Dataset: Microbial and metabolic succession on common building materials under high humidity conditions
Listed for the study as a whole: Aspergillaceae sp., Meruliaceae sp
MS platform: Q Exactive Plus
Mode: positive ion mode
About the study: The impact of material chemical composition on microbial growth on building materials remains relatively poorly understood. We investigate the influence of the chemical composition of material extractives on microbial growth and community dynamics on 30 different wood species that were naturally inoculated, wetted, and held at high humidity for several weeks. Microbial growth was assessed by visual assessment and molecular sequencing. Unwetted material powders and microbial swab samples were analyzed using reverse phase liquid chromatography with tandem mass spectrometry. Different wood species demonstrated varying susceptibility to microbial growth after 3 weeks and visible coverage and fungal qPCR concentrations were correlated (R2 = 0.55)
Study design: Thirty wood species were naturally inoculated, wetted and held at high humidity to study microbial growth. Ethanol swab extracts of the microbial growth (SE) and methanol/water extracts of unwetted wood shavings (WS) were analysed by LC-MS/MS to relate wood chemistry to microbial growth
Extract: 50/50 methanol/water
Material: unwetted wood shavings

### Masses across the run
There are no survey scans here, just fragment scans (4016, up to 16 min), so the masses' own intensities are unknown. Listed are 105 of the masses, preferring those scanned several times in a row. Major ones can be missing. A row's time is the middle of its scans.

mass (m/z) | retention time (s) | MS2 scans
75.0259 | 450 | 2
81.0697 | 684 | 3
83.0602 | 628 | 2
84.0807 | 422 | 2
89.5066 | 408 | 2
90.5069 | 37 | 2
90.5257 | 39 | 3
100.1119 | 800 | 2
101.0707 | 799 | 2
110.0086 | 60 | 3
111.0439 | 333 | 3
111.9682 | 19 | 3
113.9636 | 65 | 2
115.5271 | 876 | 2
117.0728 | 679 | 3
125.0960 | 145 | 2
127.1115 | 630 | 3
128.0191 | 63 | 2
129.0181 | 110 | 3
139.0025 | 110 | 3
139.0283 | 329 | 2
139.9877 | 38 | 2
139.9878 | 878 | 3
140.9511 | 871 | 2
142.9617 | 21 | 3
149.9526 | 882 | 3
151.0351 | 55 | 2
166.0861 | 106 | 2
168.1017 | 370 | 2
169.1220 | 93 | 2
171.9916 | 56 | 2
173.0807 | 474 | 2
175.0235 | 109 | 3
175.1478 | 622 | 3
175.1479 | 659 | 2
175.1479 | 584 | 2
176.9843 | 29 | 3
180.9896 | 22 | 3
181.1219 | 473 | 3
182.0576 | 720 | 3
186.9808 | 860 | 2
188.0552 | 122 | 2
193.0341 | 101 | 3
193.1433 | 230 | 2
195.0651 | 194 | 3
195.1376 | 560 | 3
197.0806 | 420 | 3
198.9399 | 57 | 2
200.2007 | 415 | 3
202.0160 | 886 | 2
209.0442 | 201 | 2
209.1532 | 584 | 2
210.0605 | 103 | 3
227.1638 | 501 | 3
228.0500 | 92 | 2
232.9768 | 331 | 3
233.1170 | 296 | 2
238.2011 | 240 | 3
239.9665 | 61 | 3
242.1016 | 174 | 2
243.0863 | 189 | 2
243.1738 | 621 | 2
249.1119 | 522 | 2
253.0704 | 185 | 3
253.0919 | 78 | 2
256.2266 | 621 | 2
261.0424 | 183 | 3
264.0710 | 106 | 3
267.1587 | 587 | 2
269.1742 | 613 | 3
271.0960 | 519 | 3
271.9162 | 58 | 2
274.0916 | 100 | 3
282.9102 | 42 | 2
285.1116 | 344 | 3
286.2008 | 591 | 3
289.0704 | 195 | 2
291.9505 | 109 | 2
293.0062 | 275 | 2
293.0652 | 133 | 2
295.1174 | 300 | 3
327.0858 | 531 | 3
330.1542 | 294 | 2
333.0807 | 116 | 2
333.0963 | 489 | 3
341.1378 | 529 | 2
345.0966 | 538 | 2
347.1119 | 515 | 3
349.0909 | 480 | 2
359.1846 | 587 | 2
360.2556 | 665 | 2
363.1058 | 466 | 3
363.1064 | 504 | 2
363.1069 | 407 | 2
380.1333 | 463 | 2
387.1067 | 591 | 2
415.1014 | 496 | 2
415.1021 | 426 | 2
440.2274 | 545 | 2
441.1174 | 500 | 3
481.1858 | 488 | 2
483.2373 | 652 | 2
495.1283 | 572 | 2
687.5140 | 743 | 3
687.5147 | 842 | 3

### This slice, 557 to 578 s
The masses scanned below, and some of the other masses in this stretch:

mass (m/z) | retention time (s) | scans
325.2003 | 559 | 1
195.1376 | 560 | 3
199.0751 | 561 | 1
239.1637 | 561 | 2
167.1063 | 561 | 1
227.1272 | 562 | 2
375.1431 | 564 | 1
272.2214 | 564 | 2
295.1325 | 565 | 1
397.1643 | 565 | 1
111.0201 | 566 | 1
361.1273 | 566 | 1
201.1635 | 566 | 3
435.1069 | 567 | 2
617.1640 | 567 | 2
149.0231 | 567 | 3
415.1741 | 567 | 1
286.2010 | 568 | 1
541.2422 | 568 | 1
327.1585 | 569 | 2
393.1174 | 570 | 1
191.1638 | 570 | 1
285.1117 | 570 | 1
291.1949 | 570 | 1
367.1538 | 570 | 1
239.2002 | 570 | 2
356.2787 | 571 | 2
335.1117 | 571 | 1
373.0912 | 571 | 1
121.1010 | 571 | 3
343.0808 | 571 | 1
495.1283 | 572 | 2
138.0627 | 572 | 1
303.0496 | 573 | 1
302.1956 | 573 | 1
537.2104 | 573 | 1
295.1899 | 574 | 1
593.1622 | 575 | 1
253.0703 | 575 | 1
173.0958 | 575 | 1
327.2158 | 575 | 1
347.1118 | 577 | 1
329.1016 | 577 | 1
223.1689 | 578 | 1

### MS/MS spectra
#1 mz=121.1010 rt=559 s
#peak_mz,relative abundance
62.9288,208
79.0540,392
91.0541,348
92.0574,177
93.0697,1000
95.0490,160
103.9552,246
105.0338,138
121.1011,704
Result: Ion formula C9H13+; adduct and structure open.
Assigned peaks: 79.0540 C6H7+ | 91.0541 C7H7+ | 93.0697 C7H9+ | 121.1011 C9H13+ precursor

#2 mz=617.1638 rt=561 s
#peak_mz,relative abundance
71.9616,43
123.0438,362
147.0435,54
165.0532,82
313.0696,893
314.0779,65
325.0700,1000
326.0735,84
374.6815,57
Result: Ion C33H29O12+, likely [M+H]+ of C33H28O12; structure open.
Assigned peaks: 123.0438 C7H7O2+ | 147.0435 C9H7O2+ | 313.0696 C17H13O6+ | 325.0700 C18H13O6+

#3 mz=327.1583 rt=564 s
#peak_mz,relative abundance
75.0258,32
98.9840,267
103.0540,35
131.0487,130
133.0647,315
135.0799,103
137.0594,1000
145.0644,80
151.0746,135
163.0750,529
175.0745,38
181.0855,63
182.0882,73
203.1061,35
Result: Ion formula C20H23O4+; adduct and structure open.
Assigned peaks: 131.0487 C9H7O+ | 133.0647 C9H9O+ | 135.0799 C9H11O+ | 137.0594 C8H9O2+ | 145.0644 C10H9O+ | 151.0746 C9H11O2+ | 163.0750 C10H11O2+ | 181.0855 C10H13O3+

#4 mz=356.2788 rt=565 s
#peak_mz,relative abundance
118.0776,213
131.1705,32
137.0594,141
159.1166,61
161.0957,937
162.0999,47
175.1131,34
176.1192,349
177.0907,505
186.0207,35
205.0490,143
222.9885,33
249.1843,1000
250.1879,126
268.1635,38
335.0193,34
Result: Tentative composition C20H38NO4+.
Assigned peaks: 118.0776 C9H10+• | 137.0594 C8H9O2+ | 159.1166 C12H15+ | 161.0957 C11H13O+ | 176.1192 C12H16O+• | 177.0907 C11H13O2+

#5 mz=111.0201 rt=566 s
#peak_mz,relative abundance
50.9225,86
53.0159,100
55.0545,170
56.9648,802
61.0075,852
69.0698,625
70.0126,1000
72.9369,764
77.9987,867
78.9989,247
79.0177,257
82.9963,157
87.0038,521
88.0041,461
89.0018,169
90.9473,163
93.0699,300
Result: Tentative composition C4H8KO+. Another ion of the same compound would help confirm this. Much of the strong signal is not assigned to this ion.

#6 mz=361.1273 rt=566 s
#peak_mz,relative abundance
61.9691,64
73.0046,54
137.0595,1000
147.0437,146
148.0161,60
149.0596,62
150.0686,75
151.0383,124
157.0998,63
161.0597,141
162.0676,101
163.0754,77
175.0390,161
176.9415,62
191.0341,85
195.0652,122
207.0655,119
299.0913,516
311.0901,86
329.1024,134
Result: Ion formula C19H21O7+; adduct and structure open.
Assigned peaks: 137.0595 C8H9O2+ | 147.0437 C9H7O2+ | 149.0596 C9H9O2+ | 151.0383 C8H7O3+ | 161.0597 C10H9O2+ | 162.0676 C10H10O2+• | 163.0754 C10H11O2+ | 175.0390 C10H7O3+ | 191.0341 C10H7O4+ | 195.0652 C10H11O4+ | 207.0655 C11H11O4+ | 299.0913 C17H15O5+ | 311.0901 C18H15O5+ | 329.1024 C18H17O6+

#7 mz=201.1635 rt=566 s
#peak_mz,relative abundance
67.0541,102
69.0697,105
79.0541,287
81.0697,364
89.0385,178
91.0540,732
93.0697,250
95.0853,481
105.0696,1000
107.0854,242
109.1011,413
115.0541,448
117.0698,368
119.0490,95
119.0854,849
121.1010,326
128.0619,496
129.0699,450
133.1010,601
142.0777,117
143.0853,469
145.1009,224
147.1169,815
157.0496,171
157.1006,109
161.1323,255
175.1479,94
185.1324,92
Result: Ion formula C15H21+; adduct and structure open.
Assigned peaks: 67.0541 C5H7+ | 69.0697 C5H9+ | 79.0541 C6H7+ | 81.0697 C6H9+ | 89.0385 C7H5+ | 91.0540 C7H7+ | 93.0697 C7H9+ | 95.0853 C7H11+ | 105.0696 C8H9+ | 107.0854 C8H11+ | 109.1011 C8H13+ | 115.0541 C9H7+ | 117.0698 C9H9+ | 119.0854 C9H11+ | 121.1010 C9H13+ | 129.0699 C10H9+ | 133.1010 C10H13+ | 143.0853 C11H11+ | 145.1009 C11H13+ | 147.1169 C11H15+ | 157.1006 C12H13+ | 161.1323 C12H17+ | 175.1479 C13H19+ | 185.1324 C14H17+

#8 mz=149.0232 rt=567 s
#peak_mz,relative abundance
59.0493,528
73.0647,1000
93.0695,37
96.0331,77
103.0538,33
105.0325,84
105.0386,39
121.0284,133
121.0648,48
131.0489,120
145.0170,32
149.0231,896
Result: Ion formula C8H5O3+; adduct and structure open. Possibly formed in the source. Much of the strong signal is not assigned to this ion.

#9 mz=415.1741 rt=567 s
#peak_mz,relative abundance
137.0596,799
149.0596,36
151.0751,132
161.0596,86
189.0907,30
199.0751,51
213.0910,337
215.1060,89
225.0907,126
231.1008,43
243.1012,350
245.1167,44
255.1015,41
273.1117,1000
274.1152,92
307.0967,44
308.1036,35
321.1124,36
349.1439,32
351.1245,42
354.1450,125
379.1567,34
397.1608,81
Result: Ion formula C23H27O7+; adduct and structure open.
Assigned peaks: 137.0596 C8H9O2+ | 151.0751 C9H11O2+ | 161.0596 C10H9O2+ | 199.0751 C13H11O2+ | 213.0910 C14H13O2+ | 215.1060 C14H15O2+ | 225.0907 C15H13O2+ | 231.1008 C14H15O3+ | 243.1012 C15H15O3+ | 245.1167 C15H17O3+ | 255.1015 C16H15O3+ | 273.1117 C16H17O4+ | 354.1450 C21H22O5+•

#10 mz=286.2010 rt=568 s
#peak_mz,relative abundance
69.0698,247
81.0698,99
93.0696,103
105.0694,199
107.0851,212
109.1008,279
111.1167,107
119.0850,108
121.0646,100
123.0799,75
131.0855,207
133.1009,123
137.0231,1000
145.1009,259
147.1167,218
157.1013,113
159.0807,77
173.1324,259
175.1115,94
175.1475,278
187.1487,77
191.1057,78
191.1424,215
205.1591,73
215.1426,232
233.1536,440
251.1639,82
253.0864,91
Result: Ion C15H28NO4+, likely [M+NH4]+ of C15H24O4; structure open.
Assigned peaks: 69.0698 C5H9+ | 81.0698 C6H9+ | 93.0696 C7H9+ | 105.0694 C8H9+ | 107.0851 C8H11+ | 109.1008 C8H13+ | 111.1167 C8H15+ | 119.0850 C9H11+ | 121.0646 C8H9O+ | 123.0799 C8H11O+ | 131.0855 C10H11+ | 133.1009 C10H13+ | 137.0231 C7H5O3+ | 145.1009 C11H13+ | 147.1167 C11H15+ | 157.1013 C12H13+ | 173.1324 C13H17+ | 175.1115 C12H15O+ | 175.1475 C13H19+ | 187.1487 C14H19+ | 191.1057 C12H15O2+ | 191.1424 C13H19O+ | 205.1591 C14H21O+ | 215.1426 C15H19O+ | 233.1536 C15H21O2+ | 251.1639 C15H23O3+

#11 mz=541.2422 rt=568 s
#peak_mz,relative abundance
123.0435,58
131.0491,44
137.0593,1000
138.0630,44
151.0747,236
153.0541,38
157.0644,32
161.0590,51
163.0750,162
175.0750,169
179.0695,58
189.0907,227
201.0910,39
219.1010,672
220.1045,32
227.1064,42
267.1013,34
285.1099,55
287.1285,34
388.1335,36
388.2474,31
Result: Ion C30H37O9+, likely [M+H]+ of C30H36O9; structure open.
Assigned peaks: 123.0435 C7H7O2+ | 131.0491 C9H7O+ | 137.0593 C8H9O2+ | 151.0747 C9H11O2+ | 161.0590 C10H9O2+ | 163.0750 C10H11O2+ | 175.0750 C11H11O2+ | 179.0695 C10H11O3+ | 189.0907 C12H13O2+ | 219.1010 C13H15O3+ | 227.1064 C15H15O2+

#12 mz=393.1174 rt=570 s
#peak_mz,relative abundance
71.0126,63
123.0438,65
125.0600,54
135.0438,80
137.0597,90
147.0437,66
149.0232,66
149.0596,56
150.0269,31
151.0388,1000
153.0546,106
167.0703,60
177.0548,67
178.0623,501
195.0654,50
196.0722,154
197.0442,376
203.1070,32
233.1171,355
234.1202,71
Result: Ion C19H21O9+, likely [M+H]+ of C19H20O9; structure open.
Candidates for C19H20O9 [M+H]+, with the chance of each: COc1cc(C(=O)C(CO)Oc2c(OC)cc(C(=O)O)cc2OC)ccc1O (in silico) 0.18 | other 0.82
Assigned peaks: 71.0126 C3H3O2+ | 123.0438 C7H7O2+ | 125.0600 C7H9O2+ | 135.0438 C8H7O2+ | 137.0597 C8H9O2+ | 147.0437 C9H7O2+ | 149.0232 C8H5O3+ | 149.0596 C9H9O2+ | 151.0388 C8H7O3+ | 153.0546 C8H9O3+ | 167.0703 C9H11O3+ | 177.0548 C10H9O3+ | 178.0623 C10H10O3+• | 195.0654 C10H11O4+ | 196.0722 C10H12O4+• | 197.0442 C9H9O5+ | 233.1171 C14H17O3+

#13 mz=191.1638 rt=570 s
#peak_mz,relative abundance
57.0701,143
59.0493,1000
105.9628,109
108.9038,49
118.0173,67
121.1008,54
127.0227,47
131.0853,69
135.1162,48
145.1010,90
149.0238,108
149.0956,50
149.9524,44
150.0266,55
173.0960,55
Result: Ion C10H23O3+, likely [M+H]+ of C10H22O3; structure open. Likely class: Organooxygen compounds.
Candidates for C10H22O3 [M+H]+, with the chance of each: 1-(1-butoxypropan-2-yloxy)propan-2-ol, CCCCOCC(C)OCC(C)O 0.17 | 3-(3-butoxypropoxy)propan-1-ol, CCCCOCCCOCCCO (in silico) 0.03 | other 0.80
Assigned peaks: 57.0701 C4H9+ | 59.0493 C3H7O+ | 121.1008 C9H13+

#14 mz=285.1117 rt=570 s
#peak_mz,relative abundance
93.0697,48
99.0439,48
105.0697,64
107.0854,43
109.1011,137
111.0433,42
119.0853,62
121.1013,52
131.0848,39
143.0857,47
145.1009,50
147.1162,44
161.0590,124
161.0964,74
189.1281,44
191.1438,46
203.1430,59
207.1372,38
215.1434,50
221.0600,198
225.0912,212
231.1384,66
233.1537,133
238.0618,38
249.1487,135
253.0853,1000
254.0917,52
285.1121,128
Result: Ion formula C17H17O4+; adduct and structure open.
Candidates, with the chance of each: guaiacyl chalcone, COc1cc(C=CC(O)c2ccc(O)c(OC)c2)ccc1O as [M+H-H2O]+ 0.06 | 2,7-dimethoxy-4-phenyl-2H-chromen-6-ol, COc1cc2c(cc1O)C(c1ccccc1)=CC(OC)O2 as [M+H]+ 0.05 | other 0.89
Assigned peaks: 93.0697 C7H9+ | 99.0439 C5H7O2+ | 105.0697 C8H9+ | 107.0854 C8H11+ | 111.0433 C6H7O2+ | 119.0853 C9H11+ | 121.1013 C9H13+ | 143.0857 C11H11+ | 145.1009 C11H13+ | 161.0590 C10H9O2+ | 161.0964 C11H13O+ | 221.0600 C15H9O2+ | 225.0912 C15H13O2+ | 253.0853 C16H13O3+ | 285.1121 C17H17O4+ precursor

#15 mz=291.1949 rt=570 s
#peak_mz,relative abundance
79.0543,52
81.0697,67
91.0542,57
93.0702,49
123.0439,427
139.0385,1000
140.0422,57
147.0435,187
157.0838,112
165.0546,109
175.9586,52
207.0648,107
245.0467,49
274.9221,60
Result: Ion C18H27O3+, likely [M+H]+ of C18H26O3; structure open.
Assigned peaks: 79.0543 C6H7+ | 81.0697 C6H9+ | 91.0542 C7H7+ | 93.0702 C7H9+ | 123.0439 C7H7O2+ | 139.0385 C7H7O3+ | 147.0435 C9H7O2+ | 165.0546 C9H9O3+

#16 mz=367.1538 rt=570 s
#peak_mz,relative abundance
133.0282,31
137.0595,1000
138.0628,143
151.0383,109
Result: [M+H]+ of C22H22O5; best candidate, uncertain: Cyclovalone, COc1cc(C=C2CCCC(=Cc3ccc(O)c(OC)c3)C2=O)ccc1O.
Candidates for C22H22O5 [M+H]+, with the chance of each: Cyclovalone, COc1cc(C=C2CCCC(=Cc3ccc(O)c(OC)c3)C2=O)ccc1O 0.69 | other 0.31
Assigned peaks: 137.0595 C8H9O2+ | 151.0383 C8H7O3+

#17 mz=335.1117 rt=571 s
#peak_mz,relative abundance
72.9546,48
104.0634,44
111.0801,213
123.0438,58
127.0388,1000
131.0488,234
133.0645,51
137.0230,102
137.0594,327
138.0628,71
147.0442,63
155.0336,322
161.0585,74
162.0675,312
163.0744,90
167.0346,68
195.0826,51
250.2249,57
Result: Ion C17H19O7+, likely [M+H]+ of C17H18O7; structure open. A better scan would help confirm this.
Assigned peaks: 111.0801 C7H11O+ | 123.0438 C7H7O2+ | 127.0388 C6H7O3+ | 131.0488 C9H7O+ | 133.0645 C9H9O+ | 137.0230 C7H5O3+ | 137.0594 C8H9O2+ | 147.0442 C9H7O2+ | 155.0336 C7H7O4+ | 161.0585 C10H9O2+ | 162.0675 C10H10O2+• | 163.0744 C10H11O2+ | 167.0346 C8H7O4+

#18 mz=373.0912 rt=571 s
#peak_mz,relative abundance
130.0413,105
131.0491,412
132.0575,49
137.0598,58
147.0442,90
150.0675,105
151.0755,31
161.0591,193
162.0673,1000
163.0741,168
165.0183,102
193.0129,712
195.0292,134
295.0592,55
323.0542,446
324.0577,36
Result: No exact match. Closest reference: Cleomiscosin A, COc1cc(C2Oc3c(OC)cc4ccc(=O)oc4c3OC2CO)ccc1O ([M+H]+ 387.1074), shifted by -14.0157 (-CH2). 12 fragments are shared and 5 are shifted. Likely C19H16O8, observed as [M+H]+. The link is tentative.
Assigned peaks: 130.0413 C9H6O+• | 131.0491 C9H7O+ | 137.0598 C8H9O2+ | 147.0442 C9H7O2+ | 150.0675 C9H10O2+• | 161.0591 C10H9O2+ | 162.0673 C10H10O2+• | 165.0183 C8H5O4+ | 193.0129 C9H5O5+ | 195.0292 C9H7O5+ | 295.0592 C17H11O5+ | 323.0542 C18H11O6+

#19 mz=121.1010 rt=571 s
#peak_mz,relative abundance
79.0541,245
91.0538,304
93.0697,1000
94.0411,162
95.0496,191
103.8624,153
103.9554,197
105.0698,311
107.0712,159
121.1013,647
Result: Ion formula C9H13+; adduct and structure open.
Assigned peaks: 79.0541 C6H7+ | 91.0538 C7H7+ | 93.0697 C7H9+ | 105.0698 C8H9+ | 121.1013 C9H13+ precursor

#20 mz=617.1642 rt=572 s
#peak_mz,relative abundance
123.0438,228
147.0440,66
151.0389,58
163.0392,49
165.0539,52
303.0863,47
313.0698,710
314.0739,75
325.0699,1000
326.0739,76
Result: Ion formula C33H29O12+; adduct and structure open.
Assigned peaks: 123.0438 C7H7O2+ | 147.0440 C9H7O2+ | 151.0389 C8H7O3+ | 163.0392 C9H7O3+ | 165.0539 C9H9O3+ | 303.0863 C16H15O6+ | 313.0698 C17H13O6+ | 325.0699 C18H13O6+

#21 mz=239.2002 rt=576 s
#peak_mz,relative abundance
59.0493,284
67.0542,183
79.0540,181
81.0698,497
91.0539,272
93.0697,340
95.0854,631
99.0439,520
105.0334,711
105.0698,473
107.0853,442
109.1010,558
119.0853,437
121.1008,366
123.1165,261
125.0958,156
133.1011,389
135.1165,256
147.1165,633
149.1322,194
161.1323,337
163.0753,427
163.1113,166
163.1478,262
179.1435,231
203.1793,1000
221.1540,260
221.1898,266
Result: Ion formula C15H27O2+; adduct and structure open.
Assigned peaks: 59.0493 C3H7O+ | 67.0542 C5H7+ | 79.0540 C6H7+ | 81.0698 C6H9+ | 91.0539 C7H7+ | 93.0697 C7H9+ | 95.0854 C7H11+ | 99.0439 C5H7O2+ | 105.0698 C8H9+ | 107.0853 C8H11+ | 109.1010 C8H13+ | 119.0853 C9H11+ | 121.1008 C9H13+ | 123.1165 C9H15+ | 125.0958 C8H13O+ | 135.1165 C10H15+ | 149.1322 C11H17+ | 161.1323 C12H17+ | 163.1478 C12H19+ | 179.1435 C12H19O+ | 203.1793 C15H23+ | 221.1898 C15H25O+

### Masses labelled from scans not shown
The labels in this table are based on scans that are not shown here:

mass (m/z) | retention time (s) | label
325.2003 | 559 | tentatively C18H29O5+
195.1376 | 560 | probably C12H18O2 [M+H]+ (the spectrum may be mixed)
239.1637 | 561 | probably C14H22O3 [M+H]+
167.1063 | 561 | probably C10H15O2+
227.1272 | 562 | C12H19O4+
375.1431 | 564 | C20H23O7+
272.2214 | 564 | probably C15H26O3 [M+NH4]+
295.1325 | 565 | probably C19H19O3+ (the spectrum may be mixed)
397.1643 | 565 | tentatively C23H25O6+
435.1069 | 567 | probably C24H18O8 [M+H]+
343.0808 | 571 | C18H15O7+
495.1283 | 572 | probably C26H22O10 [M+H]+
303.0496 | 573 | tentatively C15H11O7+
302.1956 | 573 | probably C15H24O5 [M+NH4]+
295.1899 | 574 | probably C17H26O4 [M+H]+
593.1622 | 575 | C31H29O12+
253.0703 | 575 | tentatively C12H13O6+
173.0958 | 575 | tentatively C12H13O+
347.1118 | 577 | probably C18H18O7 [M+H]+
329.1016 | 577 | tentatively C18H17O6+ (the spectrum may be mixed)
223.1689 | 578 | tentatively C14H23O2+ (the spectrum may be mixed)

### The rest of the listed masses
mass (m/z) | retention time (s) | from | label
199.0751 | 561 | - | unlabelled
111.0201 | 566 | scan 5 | tentatively C4H8KO+ (the spectrum may be mixed)
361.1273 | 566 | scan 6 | C19H21O7+
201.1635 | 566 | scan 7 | C15H21+
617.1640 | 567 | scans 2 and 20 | probably C33H28O12 [M+H]+
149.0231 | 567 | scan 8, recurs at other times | probably C8H5O3+ (the spectrum may be mixed) (perhaps background, or a peak's tail)
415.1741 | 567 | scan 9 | C23H27O7+
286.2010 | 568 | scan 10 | probably C15H24O4 [M+NH4]+
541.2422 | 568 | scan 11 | probably C30H36O9 [M+H]+
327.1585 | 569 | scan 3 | C20H23O4+
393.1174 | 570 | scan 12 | probably C19H20O9 [M+H]+
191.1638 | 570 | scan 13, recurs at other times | probably C10H22O3 [M+H]+ (perhaps background, or a peak's tail)
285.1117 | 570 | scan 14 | C17H17O4+
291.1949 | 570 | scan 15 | probably C18H26O3 [M+H]+
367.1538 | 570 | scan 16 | tentatively Cyclovalone, C22H22O5 [M+H]+
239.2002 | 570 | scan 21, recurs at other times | C15H27O2+ (perhaps background, or a peak's tail)
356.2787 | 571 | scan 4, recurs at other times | tentatively C20H38NO4+ (perhaps background, or a peak's tail)
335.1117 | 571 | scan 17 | probably C17H18O7 [M+H]+
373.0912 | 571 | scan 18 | probably C19H16O8 [M+H]+
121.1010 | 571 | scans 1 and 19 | C9H13+
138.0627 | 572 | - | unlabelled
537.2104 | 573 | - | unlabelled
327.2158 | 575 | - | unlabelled